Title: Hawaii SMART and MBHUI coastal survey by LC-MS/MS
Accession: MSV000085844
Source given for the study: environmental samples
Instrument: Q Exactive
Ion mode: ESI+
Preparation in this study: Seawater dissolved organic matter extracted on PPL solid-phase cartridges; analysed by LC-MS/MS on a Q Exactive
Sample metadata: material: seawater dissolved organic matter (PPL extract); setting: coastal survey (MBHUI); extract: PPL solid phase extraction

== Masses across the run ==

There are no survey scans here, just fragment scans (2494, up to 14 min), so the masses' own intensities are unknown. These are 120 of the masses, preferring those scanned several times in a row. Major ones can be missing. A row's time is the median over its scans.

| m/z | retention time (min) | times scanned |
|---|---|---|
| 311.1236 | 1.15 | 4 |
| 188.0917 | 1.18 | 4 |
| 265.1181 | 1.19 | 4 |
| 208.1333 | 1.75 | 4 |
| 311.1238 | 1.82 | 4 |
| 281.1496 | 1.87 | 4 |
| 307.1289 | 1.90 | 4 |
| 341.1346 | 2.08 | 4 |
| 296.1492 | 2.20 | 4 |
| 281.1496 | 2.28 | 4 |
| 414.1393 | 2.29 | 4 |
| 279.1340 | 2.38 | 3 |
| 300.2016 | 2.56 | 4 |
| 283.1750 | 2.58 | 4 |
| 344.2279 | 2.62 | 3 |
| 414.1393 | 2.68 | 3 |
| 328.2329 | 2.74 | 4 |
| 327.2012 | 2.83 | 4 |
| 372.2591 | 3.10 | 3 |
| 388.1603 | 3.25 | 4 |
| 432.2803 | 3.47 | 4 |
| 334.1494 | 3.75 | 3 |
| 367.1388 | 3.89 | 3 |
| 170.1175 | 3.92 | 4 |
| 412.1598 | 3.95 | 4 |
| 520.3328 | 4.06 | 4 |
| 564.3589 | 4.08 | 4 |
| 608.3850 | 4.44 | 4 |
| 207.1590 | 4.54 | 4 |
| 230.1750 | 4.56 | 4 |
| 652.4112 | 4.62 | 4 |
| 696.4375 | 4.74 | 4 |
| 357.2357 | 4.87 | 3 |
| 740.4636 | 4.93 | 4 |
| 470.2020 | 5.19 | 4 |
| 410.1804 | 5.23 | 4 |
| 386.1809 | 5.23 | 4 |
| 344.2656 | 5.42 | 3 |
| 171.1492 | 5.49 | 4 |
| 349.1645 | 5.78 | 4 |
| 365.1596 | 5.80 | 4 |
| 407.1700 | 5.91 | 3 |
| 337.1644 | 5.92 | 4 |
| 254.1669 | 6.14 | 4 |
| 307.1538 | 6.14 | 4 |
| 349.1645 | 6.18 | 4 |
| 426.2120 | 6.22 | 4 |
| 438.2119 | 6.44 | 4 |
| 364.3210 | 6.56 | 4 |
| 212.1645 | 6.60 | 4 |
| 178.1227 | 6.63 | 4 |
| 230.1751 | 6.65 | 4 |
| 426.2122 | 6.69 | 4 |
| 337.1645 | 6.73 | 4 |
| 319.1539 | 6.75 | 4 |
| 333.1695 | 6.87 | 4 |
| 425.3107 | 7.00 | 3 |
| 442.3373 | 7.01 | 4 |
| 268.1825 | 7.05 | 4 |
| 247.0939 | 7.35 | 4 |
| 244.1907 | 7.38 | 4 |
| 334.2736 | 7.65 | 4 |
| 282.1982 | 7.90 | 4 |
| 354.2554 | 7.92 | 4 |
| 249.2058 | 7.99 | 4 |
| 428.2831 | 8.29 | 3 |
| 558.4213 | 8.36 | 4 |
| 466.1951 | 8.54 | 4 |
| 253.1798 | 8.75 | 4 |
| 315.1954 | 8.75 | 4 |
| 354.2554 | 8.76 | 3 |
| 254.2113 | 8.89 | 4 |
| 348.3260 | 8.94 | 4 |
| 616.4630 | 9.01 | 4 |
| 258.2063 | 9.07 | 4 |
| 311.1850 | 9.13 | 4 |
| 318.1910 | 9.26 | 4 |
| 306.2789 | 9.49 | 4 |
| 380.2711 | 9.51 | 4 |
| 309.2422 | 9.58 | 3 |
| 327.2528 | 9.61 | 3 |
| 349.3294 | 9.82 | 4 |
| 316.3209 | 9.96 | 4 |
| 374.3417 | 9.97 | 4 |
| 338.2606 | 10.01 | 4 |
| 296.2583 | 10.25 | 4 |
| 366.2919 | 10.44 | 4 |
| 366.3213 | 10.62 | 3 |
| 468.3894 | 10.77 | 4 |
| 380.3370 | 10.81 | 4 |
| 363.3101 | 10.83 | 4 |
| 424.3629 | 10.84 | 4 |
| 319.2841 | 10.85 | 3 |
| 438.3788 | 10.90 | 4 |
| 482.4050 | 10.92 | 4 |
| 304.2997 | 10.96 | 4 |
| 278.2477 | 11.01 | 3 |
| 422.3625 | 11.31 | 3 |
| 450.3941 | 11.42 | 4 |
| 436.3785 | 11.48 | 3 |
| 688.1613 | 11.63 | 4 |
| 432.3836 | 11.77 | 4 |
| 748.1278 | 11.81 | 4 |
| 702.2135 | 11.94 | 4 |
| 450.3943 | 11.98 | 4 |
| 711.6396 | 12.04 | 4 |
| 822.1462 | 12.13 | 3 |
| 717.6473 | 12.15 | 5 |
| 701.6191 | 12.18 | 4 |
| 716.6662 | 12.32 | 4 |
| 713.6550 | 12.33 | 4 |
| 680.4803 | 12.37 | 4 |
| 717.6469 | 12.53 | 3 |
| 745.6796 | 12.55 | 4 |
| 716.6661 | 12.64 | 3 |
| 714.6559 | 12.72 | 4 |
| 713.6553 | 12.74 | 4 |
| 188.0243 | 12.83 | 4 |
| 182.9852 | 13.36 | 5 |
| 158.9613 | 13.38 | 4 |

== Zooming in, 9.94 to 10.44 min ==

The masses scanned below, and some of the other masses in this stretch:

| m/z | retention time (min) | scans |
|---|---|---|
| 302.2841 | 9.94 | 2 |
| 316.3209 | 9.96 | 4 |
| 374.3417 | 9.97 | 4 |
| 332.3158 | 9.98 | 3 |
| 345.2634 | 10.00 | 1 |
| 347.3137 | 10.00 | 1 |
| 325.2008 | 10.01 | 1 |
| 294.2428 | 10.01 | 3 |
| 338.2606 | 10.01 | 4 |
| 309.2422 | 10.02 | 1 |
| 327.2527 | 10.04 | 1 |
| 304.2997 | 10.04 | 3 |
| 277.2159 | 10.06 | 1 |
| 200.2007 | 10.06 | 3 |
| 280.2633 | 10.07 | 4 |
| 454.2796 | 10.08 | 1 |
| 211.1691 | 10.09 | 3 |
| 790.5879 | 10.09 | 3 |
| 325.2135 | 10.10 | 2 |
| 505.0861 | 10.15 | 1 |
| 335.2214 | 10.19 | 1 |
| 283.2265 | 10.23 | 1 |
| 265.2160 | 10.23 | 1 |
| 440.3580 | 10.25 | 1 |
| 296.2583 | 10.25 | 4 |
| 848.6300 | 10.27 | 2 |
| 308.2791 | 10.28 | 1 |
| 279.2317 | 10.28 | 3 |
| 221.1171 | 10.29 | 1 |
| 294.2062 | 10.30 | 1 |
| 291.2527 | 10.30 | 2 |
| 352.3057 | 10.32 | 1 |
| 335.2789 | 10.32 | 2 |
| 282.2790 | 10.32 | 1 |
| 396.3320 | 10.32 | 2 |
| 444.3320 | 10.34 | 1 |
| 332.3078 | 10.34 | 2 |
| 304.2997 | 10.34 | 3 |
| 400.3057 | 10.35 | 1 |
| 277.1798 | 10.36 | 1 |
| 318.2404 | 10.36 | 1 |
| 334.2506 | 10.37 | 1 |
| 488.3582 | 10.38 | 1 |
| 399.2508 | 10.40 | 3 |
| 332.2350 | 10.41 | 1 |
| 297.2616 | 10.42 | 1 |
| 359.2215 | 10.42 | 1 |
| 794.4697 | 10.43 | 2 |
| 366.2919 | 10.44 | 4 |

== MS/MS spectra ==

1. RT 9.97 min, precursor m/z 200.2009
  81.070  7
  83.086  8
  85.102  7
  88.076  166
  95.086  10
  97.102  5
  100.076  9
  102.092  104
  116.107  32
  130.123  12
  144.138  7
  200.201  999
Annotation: [M+H]+ of C12H25NO; probably Dodecanamide, CCCCCCCCCCCC(N)=O or a near isomer. Likely class: Fatty Acyls.
Assigned peaks: 81.070 C6H9+; 83.086 C6H11+ (loss of C6H15NO); 85.102 C6H13+ (loss of C6H13NO); 88.076 C4H10NO+ (loss of C8H16); 95.086 C7H11+; 100.076 C5H10NO+ (loss of C7H16); 102.092 C5H12NO+ (loss of C7H14); 116.107 C6H14NO+ (loss of C6H12); 130.123 C7H16NO+ (loss of C5H10); 144.138 C8H18NO+ (loss of C4H8); 200.201 C12H26NO+ (precursor)

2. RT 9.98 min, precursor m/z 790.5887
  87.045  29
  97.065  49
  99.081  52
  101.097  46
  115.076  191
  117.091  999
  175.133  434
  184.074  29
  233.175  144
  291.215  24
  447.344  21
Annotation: Likely CC(O)COC(C)COC(C)COC(C)COC(C)COC(C)COC(C)COC(C)COC(C)COC(C)COC(C)COC(C)COC(C)CO (C39H80O14, [M+NH4]+). Likely class: Organooxygen compounds.
Assigned peaks: 97.065 C6H9O+; 99.081 C6H11O+; 101.097 C6H13O+; 115.076 C6H11O2+; 117.091 C6H13O2+; 175.133 C9H19O3+; 233.175 C12H25O4+
Structure candidates for C39H80O14 [M+NH4]+, most likely first: CC(O)COC(C)COC(C)COC(C)COC(C)COC(C)COC(C)COC(C)COC(C)COC(C)COC(C)COC(C)COC(C)CO, p=0.76; not listed, p=0.24

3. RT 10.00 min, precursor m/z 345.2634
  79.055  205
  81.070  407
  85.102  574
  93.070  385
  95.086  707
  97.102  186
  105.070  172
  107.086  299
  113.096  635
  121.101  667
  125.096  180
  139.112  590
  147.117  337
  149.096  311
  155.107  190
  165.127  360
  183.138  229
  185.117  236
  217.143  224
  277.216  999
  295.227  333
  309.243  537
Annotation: The ion is C19H37O5+.
Assigned peaks: 79.055 C6H7+; 81.070 C6H9+; 85.102 C6H13+; 93.070 C7H9+; 95.086 C7H11+; 97.102 C7H13+; 105.070 C8H9+; 107.086 C8H11+; 113.096 C7H13O+; 121.101 C9H13+; 125.096 C8H13O+; 139.112 C9H15O+; 147.117 C11H15+; 149.096 C10H13O+; 155.107 C9H15O2+ (loss of C10H22O3); 165.127 C11H17O+; 183.138 C11H19O2+ (loss of C8H18O3); 185.117 C10H17O3+ (loss of C9H20O2); 217.143 C11H21O4+ (loss of C8H16O); 295.227 C18H31O3+; 309.243 C19H33O3+ (loss of 2 H2O)

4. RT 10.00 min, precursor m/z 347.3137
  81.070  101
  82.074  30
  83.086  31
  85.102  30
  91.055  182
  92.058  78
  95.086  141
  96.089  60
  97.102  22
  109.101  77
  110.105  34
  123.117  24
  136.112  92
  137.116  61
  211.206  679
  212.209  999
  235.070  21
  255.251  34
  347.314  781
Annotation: The ion is C23H40NO+. What was isolated is the M+1 isotope of that ion.

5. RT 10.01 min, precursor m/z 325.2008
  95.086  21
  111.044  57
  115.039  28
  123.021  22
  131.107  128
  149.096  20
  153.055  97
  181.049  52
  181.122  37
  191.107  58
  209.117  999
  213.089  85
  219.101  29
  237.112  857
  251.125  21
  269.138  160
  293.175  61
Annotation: Likely formula C18H28O5 ([M+H]+, ion C18H29O5+).
Assigned peaks: 111.044 C6H7O2+; 131.107 C7H15O2+ (loss of C11H14O3); 153.055 C8H9O3+ (loss of C10H20O2); 181.049 C9H9O4+ (loss of C9H20O); 191.107 C12H15O2+ (loss of C6H14O3); 209.117 C12H17O3+ (loss of C6H12O2); 237.112 C13H17O4+ (loss of C5H12O); 293.175 C17H25O4+ (loss of CH4O)

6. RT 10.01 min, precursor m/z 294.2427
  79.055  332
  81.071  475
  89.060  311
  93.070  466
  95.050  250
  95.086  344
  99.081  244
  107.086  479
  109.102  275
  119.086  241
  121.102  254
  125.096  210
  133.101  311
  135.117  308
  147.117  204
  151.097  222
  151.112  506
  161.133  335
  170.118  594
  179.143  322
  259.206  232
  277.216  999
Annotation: The ion is C18H32NO2+.
Assigned peaks: 79.055 C6H7+; 81.071 C6H9+; 93.070 C7H9+; 95.050 C6H7O+ (loss of C12H25NO); 95.086 C7H11+ (loss of C11H21NO2); 99.081 C6H11O+ (loss of C12H21NO); 107.086 C8H11+ (loss of C10H21NO2); 109.102 C8H13+ (loss of C10H19NO2); 119.086 C9H11+ (loss of C9H21NO2); 121.102 C9H13+ (loss of C9H19NO2); 125.096 C8H13O+ (loss of C10H19NO); 133.101 C10H13+ (loss of C8H19NO2); 135.117 C10H15+ (loss of C8H17NO2); 147.117 C11H15+ (loss of C7H17NO2); 151.112 C10H15O+ (loss of C8H17NO); 161.133 C12H17+ (loss of C6H15NO2); 170.118 C9H16NO2+ (loss of C9H16); 179.143 C12H19O+ (loss of C6H13NO); 259.206 C18H27O+ (loss of H2O + NH3)

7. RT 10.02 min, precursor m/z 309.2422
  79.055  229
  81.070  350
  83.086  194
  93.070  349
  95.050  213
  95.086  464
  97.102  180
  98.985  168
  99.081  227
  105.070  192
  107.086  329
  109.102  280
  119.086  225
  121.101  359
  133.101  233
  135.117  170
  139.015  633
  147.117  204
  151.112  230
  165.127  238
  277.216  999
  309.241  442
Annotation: The ion is C19H33O3+.
Assigned peaks: 79.055 C6H7+; 81.070 C6H9+; 83.086 C6H11+; 93.070 C7H9+; 95.050 C6H7O+; 95.086 C7H11+; 97.102 C7H13+; 99.081 C6H11O+; 105.070 C8H9+; 107.086 C8H11+; 109.102 C8H13+; 119.086 C9H11+ (loss of C10H22O3); 121.101 C9H13+ (loss of C10H20O3); 133.101 C10H13+ (loss of C9H20O3); 135.117 C10H15+ (loss of C9H18O3); 147.117 C11H15+ (loss of C8H18O3); 151.112 C10H15O+ (loss of C9H18O2); 165.127 C11H17O+ (loss of C8H16O2); 309.241 C19H33O3+ (precursor)

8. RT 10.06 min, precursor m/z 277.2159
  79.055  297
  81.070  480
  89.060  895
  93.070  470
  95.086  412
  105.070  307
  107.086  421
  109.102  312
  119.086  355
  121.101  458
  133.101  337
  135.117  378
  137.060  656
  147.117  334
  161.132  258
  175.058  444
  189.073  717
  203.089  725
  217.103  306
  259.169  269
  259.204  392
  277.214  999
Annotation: The ion is C18H29O2+.
Assigned peaks: 79.055 C6H7+ (loss of C12H22O2); 81.070 C6H9+ (loss of C12H20O2); 93.070 C7H9+ (loss of C11H20O2); 95.086 C7H11+ (loss of C11H18O2); 105.070 C8H9+ (loss of C10H20O2); 107.086 C8H11+ (loss of C10H18O2); 109.102 C8H13+ (loss of C10H16O2); 119.086 C9H11+ (loss of C9H18O2); 121.101 C9H13+ (loss of C9H16O2); 133.101 C10H13+ (loss of C8H16O2); 135.117 C10H15+ (loss of C8H14O2); 137.060 C8H9O2+ (loss of C10H20); 147.117 C11H15+ (loss of C7H14O2); 161.132 C12H17+ (loss of C6H12O2)

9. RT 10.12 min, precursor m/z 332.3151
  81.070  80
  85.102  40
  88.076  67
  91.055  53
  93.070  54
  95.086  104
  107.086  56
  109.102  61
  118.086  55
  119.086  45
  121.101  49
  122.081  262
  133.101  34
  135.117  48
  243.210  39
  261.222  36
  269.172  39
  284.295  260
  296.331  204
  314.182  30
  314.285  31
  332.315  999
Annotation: Ion formula probably C19H42NO3+. This scan alone may not settle the call.
Assigned peaks: 81.070 C6H9+; 85.102 C6H13+; 88.076 C4H10NO+; 91.055 C7H7+; 93.070 C7H9+; 95.086 C7H11+; 107.086 C8H11+; 109.102 C8H13+; 118.086 C5H12NO2+; 119.086 C9H11+; 121.101 C9H13+; 122.081 C4H12NO3+; 133.101 C10H13+; 135.117 C10H15+; 332.315 C19H42NO3+ (precursor)

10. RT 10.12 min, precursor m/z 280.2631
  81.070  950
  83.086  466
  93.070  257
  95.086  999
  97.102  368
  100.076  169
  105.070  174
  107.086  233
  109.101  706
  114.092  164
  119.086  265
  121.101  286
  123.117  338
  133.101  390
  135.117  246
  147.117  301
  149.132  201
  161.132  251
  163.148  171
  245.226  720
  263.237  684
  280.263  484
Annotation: Likely the lipid FA 18:2 amide (C18H33NO, [M+H]+).
Assigned peaks: 81.070 C6H9+ (loss of C12H25NO); 83.086 C6H11+ (loss of C12H23NO); 93.070 C7H9+ (loss of C11H25NO); 95.086 C7H11+ (loss of C11H23NO); 97.102 C7H13+ (loss of C11H21NO); 100.076 C5H10NO+ (loss of C13H24); 105.070 C8H9+; 107.086 C8H11+ (loss of C10H23NO); 109.101 C8H13+ (loss of C10H21NO); 114.092 C6H12NO+ (loss of C12H22); 119.086 C9H11+; 121.101 C9H13+ (loss of C9H21NO); 123.117 C9H15+ (loss of C9H19NO); 133.101 C10H13+; 135.117 C10H15+ (loss of C8H19NO); 147.117 C11H15+; 149.132 C11H17+ (loss of C7H17NO); 163.148 C12H19+ (loss of C6H15NO); 245.226 C18H29+ (loss of H2O + NH3); 263.237 C18H31O+ (loss of NH3); 280.263 C18H34NO+ (precursor)

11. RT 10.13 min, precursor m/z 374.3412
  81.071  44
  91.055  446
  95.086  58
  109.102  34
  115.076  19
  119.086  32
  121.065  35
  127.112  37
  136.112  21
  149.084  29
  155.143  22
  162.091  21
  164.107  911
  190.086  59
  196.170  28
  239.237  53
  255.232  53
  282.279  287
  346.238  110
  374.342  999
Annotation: Likely formula C25H43NO ([M+H]+, ion C25H44NO+).
Assigned peaks: 81.071 C6H9+; 91.055 C7H7+; 95.086 C7H11+; 127.112 C8H15O+; 164.107 C10H14NO+; 239.237 C16H31O+ (loss of C9H13N); 282.279 C18H36NO+ (loss of C7H8); 374.342 C25H44NO+ (precursor)

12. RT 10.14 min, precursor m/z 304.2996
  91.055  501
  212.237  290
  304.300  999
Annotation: [M]+ of C21H38N: Benzododecinium, CCCCCCCCCCCC[N+](C)(C)Cc1ccccc1, or an isomer much like it. Likely class: Benzene and substituted derivatives.
Assigned peaks: 91.055 C7H7+; 212.237 C14H30N+ (loss of C7H8); 304.300 C21H38N+ (precursor)

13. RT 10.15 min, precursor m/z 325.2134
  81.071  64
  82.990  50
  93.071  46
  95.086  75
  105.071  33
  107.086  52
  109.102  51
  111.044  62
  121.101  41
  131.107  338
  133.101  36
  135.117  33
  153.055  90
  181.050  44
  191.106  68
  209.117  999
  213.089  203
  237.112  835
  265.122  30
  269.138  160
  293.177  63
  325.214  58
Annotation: Ion formula probably C15H34O5P+. This scan alone may not settle the call. Some main peaks are unassigned, so the spectrum may be mixed.

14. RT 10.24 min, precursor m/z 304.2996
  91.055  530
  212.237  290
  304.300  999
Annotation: [M]+ of C21H38N: Benzododecinium, CCCCCCCCCCCC[N+](C)(C)Cc1ccccc1, or an isomer much like it. Likely class: Benzene and substituted derivatives.
Assigned peaks: 91.055 C7H7+; 212.237 C14H30N+ (loss of C7H8); 304.300 C21H38N+ (precursor)

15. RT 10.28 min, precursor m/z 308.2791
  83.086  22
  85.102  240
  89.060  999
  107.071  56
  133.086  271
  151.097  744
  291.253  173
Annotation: Tentatively 2-[2-(2-decoxyethoxy)ethoxy]ethanol, CCCCCCCCCCOCCOCCOCCO or a related isomer (C16H34O4, [M+NH4]+). Likely class: Organooxygen compounds.
Assigned peaks: 85.102 C6H13+; 107.071 C4H11O3+; 151.097 C6H15O4+ (loss of C10H23N); 291.253 C16H35O4+ (loss of NH3)

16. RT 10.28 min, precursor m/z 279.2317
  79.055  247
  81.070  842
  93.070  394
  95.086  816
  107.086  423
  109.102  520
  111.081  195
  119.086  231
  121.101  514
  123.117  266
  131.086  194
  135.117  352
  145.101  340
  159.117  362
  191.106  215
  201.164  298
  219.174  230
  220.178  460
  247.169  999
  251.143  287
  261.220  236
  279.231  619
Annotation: Low-mass fragments fit 135.117 C10H15+, 123.117 C9H15+, 121.101 C9H13+, 119.086 C9H11+, 111.081 C7H11O+, 109.102 C8H13+, 107.086 C8H11+, 95.086 C7H11+, 93.070 C7H9+, 81.070 C6H9+, 79.055 C6H7+. No confident formula. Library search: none.

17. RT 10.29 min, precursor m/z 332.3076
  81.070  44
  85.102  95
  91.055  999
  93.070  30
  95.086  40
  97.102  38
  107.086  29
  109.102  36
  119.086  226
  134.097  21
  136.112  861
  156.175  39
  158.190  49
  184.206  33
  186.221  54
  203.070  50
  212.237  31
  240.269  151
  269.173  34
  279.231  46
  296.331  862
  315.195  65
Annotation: Neutral losses: HCl to 296.331. Low-mass fragments fit 136.112 C9H14N+, 119.086 C9H11+, 91.055 C7H7+, 85.102 C6H13+. Commonly read as 91.055 (benzyl or tropylium), though other structures fit. No confident formula. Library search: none.

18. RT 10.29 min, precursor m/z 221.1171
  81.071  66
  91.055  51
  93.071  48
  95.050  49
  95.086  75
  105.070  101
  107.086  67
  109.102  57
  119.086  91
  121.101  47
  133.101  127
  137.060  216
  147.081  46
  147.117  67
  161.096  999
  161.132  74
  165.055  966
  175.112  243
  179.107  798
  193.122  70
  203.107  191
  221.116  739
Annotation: Neutral losses: C2H2O to 179.107, CH2O2 to 175.112, C4H8 to 165.055, C2H4O2 to 161.096. Low-mass fragments fit 161.096 C11H13O+, 147.117 C11H15+, 133.101 C10H13+, 119.086 C9H11+, 109.102 C8H13+, 107.086 C8H11+, 105.070 C8H9+, 95.086 C7H11+, 91.055 C7H7+, 81.071 C6H9+. No confident formula. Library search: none.

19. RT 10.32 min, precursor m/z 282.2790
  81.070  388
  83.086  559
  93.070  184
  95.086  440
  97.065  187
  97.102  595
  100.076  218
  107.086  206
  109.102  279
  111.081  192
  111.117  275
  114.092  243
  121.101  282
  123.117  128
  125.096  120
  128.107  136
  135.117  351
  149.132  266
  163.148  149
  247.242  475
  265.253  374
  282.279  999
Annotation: A weak lead: FA 18:1 amide, C18H35NO, [M+H]+.
Assigned peaks: 81.070 C6H9+; 83.086 C6H11+ (loss of C12H25NO); 93.070 C7H9+; 95.086 C7H11+ (loss of C11H25NO); 97.065 C6H9O+ (loss of C12H27N); 97.102 C7H13+ (loss of C11H23NO); 100.076 C5H10NO+ (loss of C13H26); 107.086 C8H11+; 109.102 C8H13+ (loss of C10H23NO); 111.081 C7H11O+ (loss of C11H25N); 111.117 C8H15+ (loss of C10H21NO); 114.092 C6H12NO+ (loss of C12H24); 121.101 C9H13+; 123.117 C9H15+ (loss of C9H21NO); 125.096 C8H13O+ (loss of C10H23N); 128.107 C7H14NO+ (loss of C11H22); 135.117 C10H15+; 149.132 C11H17+; 247.242 C18H31+ (loss of H2O + NH3); 265.253 C18H33O+ (loss of NH3); 282.279 C18H36NO+ (precursor)

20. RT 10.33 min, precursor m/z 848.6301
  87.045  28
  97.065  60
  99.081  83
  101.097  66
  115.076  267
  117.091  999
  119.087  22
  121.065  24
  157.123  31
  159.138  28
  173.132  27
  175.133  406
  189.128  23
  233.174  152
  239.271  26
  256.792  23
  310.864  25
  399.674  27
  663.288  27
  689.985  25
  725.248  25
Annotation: Likely CC(O)COC(C)COC(C)COC(C)COC(C)COC(C)COC(C)COC(C)COC(C)COC(C)COC(C)COC(C)COC(C)COC(C)CO (C42H86O15, [M+NH4]+). Likely class: Organooxygen compounds.
Assigned peaks: 97.065 C6H9O+; 99.081 C6H11O+; 101.097 C6H13O+; 115.076 C6H11O2+; 117.091 C6H13O2+; 175.133 C9H19O3+
Structure candidates for C42H86O15 [M+NH4]+, most likely first: CC(O)COC(C)COC(C)COC(C)COC(C)COC(C)COC(C)COC(C)COC(C)COC(C)COC(C)COC(C)COC(C)COC(C)CO, p=0.78; not listed, p=0.22

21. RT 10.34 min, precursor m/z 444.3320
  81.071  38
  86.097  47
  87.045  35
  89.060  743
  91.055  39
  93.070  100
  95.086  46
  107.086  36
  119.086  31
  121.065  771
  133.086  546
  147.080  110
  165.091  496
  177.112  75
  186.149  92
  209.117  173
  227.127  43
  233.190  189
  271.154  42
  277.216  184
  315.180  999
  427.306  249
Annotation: The ion is C24H46NO6+. Likely class: Benzene and substituted derivatives.
Assigned peaks: 93.070 C7H9+; 95.086 C7H11+; 121.065 C8H9O+; 147.080 C10H11O+; 165.091 C10H13O2+; 186.149 C10H20NO2+; 209.117 C12H17O3+; 233.190 C16H25O+; 271.154 C14H23O5+ (loss of C10H23NO); 427.306 C24H43O6+ (loss of NH3)

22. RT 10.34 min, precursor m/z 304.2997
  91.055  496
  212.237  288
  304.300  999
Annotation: [M]+ of C21H38N: Benzododecinium, CCCCCCCCCCCC[N+](C)(C)Cc1ccccc1, or an isomer much like it.
Assigned peaks: 91.055 C7H7+; 212.237 C14H30N+ (loss of C7H8); 304.300 C21H38N+ (precursor)

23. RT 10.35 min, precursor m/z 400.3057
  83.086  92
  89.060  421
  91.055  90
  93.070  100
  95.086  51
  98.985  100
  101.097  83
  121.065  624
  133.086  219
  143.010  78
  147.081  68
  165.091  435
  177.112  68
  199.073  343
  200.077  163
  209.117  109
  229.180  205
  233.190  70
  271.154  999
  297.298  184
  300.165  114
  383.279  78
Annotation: Tentatively Triton X-45(n=4), CC(C)(C)CC(C)(C)c1ccc(OCCOCCOCCOCCO)cc1 or a related isomer (C22H38O5, [M+NH4]+).
Assigned peaks: 83.086 C6H11+; 91.055 C7H7+; 93.070 C7H9+; 95.086 C7H11+; 101.097 C6H13O+; 121.065 C8H9O+; 147.081 C10H11O+; 165.091 C10H13O2+; 209.117 C12H17O3+; 229.180 C13H25O3+ (loss of C9H17NO2); 271.154 C14H23O5+ (loss of C8H19N); 383.279 C22H39O5+ (loss of NH3)
Structure candidates for C22H38O5 [M+NH4]+, most likely first: Triton X-45(n=4), CC(C)(C)CC(C)(C)c1ccc(OCCOCCOCCOCCO)cc1, p=0.35; not listed, p=0.65

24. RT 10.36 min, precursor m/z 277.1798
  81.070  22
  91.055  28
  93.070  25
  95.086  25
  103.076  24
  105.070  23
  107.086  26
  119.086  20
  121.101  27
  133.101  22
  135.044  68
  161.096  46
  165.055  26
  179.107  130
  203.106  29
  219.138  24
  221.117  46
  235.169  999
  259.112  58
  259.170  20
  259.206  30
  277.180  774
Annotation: Likely formula C17H24O3 ([M+H]+, ion C17H25O3+).
Assigned peaks: 135.044 C8H7O2+ (loss of C9H18O); 161.096 C11H13O+ (loss of C6H12O2); 179.107 C11H15O2+ (loss of C6H10O); 221.117 C13H17O3+ (loss of C4H8); 235.169 C15H23O2+ (loss of C2H2O); 277.180 C17H25O3+ (precursor)
Structure candidates for C17H24O3 [M+H]+, most likely first: (3,6-ditert-butyl-2-formylphenyl) acetate, CC(=O)Oc1c(C(C)(C)C)ccc(C(C)(C)C)c1C=O, p=0.09; (2,6-ditert-butyl-4-formylphenyl) acetate, CC(=O)Oc1c(C(C)(C)C)cc(C=O)cc1C(C)(C)C, p=0.04; CC(=O)OC=C1C=C(C(C)(C)C)C(=O)C(C(C)(C)C)=C1, p=0.03; not listed, p=0.84

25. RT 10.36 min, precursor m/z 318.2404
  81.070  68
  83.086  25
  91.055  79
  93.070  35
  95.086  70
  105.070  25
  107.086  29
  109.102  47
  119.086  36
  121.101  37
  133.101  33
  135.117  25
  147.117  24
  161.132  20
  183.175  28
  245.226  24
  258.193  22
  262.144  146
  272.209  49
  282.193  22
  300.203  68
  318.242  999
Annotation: The ion is C18H33NNaO2+. This ion alone may not settle the call.
Assigned peaks: 81.070 C6H9+; 83.086 C6H11+; 91.055 C7H7+; 93.070 C7H9+; 95.086 C7H11+; 105.070 C8H9+; 107.086 C8H11+; 109.102 C8H13+; 119.086 C9H11+; 121.101 C9H13+ (loss of C9H20NNaO2); 133.101 C10H13+; 135.117 C10H15+ (loss of C8H18NNaO2); 147.117 C11H15+; 161.132 C12H17+; 183.175 C12H23O+ (loss of C6H10NNaO); 318.242 C18H33NNaO2+ (precursor)

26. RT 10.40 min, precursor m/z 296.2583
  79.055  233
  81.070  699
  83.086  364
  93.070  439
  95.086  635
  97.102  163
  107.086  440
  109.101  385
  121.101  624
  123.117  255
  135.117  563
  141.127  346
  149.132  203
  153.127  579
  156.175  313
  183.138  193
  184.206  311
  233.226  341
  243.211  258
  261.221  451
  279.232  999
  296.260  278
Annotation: The ion is C18H34NO2+.
Assigned peaks: 79.055 C6H7+; 81.070 C6H9+; 83.086 C6H11+; 93.070 C7H9+; 95.086 C7H11+; 97.102 C7H13+ (loss of C11H21NO2); 107.086 C8H11+ (loss of C10H23NO2); 109.101 C8H13+ (loss of C10H21NO2); 121.101 C9H13+ (loss of C9H21NO2); 123.117 C9H15+ (loss of C9H19NO2); 135.117 C10H15+ (loss of C8H19NO2); 141.127 C9H17O+ (loss of C9H17NO); 149.132 C11H17+ (loss of C7H17NO2); 153.127 C10H17O+ (loss of C8H17NO); 156.175 C10H22N+ (loss of C8H12O2); 183.138 C11H19O2+ (loss of C7H15N); 184.206 C12H26N+ (loss of C6H8O2); 233.226 C17H29+ (loss of CH5NO2); 243.211 C18H27+ (loss of 2 H2O + NH3); 261.221 C18H29O+ (loss of H2O + NH3); 296.260 C18H34NO2+ (precursor)

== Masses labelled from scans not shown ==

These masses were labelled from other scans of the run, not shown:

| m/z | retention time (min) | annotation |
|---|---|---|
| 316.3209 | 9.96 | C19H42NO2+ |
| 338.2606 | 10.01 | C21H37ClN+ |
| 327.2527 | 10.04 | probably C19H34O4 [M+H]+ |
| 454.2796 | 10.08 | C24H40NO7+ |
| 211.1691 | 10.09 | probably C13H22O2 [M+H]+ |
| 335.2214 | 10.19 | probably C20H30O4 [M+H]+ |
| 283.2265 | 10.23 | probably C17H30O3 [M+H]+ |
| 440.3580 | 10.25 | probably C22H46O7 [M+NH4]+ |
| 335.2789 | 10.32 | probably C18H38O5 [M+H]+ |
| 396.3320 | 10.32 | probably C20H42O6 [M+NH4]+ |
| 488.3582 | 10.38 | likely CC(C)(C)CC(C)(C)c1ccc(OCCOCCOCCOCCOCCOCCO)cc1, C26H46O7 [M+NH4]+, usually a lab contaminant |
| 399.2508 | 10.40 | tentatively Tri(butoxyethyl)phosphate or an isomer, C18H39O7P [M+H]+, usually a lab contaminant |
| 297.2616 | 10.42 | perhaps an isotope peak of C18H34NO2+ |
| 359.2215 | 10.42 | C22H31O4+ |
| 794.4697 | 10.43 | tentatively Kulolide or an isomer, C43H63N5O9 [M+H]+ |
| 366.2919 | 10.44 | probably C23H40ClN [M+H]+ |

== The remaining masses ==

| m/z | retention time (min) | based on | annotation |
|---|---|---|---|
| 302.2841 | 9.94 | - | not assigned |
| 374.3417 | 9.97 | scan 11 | probably C25H43NO [M+H]+ |
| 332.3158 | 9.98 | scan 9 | tentatively C19H42NO3+ |
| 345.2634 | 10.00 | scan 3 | C19H37O5+ |
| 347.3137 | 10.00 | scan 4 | perhaps an isotope peak of C23H40NO+ |
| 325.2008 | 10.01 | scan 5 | probably C18H28O5 [M+H]+ |
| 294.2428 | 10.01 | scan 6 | C18H32NO2+ |
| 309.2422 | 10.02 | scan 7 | C19H33O3+ |
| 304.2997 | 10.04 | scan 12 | Benzododecinium or an isomer, C21H38N [M]+, usually a lab contaminant |
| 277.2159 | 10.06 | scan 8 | C18H29O2+ |
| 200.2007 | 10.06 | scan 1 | likely Dodecanamide or an isomer, C12H25NO [M+H]+, usually a lab contaminant |
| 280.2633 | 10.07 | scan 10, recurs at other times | likely FA 18:2 amide, C18H33NO [M+H]+ (perhaps background, or a peak's tail) |
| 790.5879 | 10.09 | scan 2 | likely CC(O)COC(C)COC(C)COC(C)COC(C)COC(C)COC(C)COC(C)COC(C)COC(C)COC(C)COC(C)COC(C)CO, C39H80O14 [M+NH4]+, usually a lab contaminant |
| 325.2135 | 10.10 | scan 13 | tentatively C15H34O5P+ (the spectrum may be mixed) |
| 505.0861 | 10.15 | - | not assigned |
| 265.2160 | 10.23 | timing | probably [M+H-H2O]+ of the molecule that gives 283.2265 (C17H30O3) |
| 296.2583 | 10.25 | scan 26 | C18H34NO2+ |
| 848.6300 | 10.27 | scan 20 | likely CC(O)COC(C)COC(C)COC(C)COC(C)COC(C)COC(C)COC(C)COC(C)COC(C)COC(C)COC(C)COC(C)COC(C)CO, C42H86O15 [M+NH4]+, usually a lab contaminant |
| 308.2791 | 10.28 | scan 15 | tentatively 2-[2-(2-decoxyethoxy)ethoxy]ethanol or an isomer, C16H34O4 [M+NH4]+, usually a lab contaminant |
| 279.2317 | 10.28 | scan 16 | not assigned |
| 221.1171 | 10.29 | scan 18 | not assigned |
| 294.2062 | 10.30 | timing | probably [M+NH4]+ of the molecule that gives 277.1798 (C17H24O3) |
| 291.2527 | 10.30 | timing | probably [M+H]+ of the molecule that gives 308.2791 (tentatively 2-[2-(2-decoxyethoxy)ethoxy]ethanol or an isomer), usually a lab contaminant |
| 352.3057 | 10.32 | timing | probably [M+NH4]+ of the molecule that gives 335.2789 (C18H38O5) |
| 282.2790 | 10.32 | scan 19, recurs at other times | tentatively FA 18:1 amide, C18H35NO [M+H]+, usually a lab contaminant (perhaps background, or a peak's tail) |
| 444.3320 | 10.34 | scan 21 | C24H46NO6+ |
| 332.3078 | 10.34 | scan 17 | not assigned |
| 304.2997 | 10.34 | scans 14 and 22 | Benzododecinium or an isomer, C21H38N [M]+, usually a lab contaminant |
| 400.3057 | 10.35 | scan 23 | tentatively Triton X-45(n=4) or an isomer, C22H38O5 [M+NH4]+, usually a lab contaminant |
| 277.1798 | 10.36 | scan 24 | probably C17H24O3 [M+H]+ |
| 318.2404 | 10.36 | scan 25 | probably C18H33NNaO2+ |
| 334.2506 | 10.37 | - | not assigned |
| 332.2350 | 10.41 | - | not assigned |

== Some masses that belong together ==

- At 10.23 min, 2 masses probably come from one molecule, C17H30O3: 283.2265 [M+H]+ and 265.2160 [M+H-H2O]+.
- At 10.28 min, 2 masses probably come from one molecule, tentatively 2-[2-(2-decoxyethoxy)ethoxy]ethanol or an isomer (C16H34O4), usually a lab contaminant: 308.2791 [M+NH4]+ and 291.2527 [M+H]+.
- At 10.32 min, 2 masses probably come from one molecule, C18H38O5: 335.2789 [M+H]+ and 352.3057 [M+NH4]+.
- At 10.36 min, 2 masses probably come from one molecule, C17H24O3: 277.1798 [M+H]+ and 294.2062 [M+NH4]+.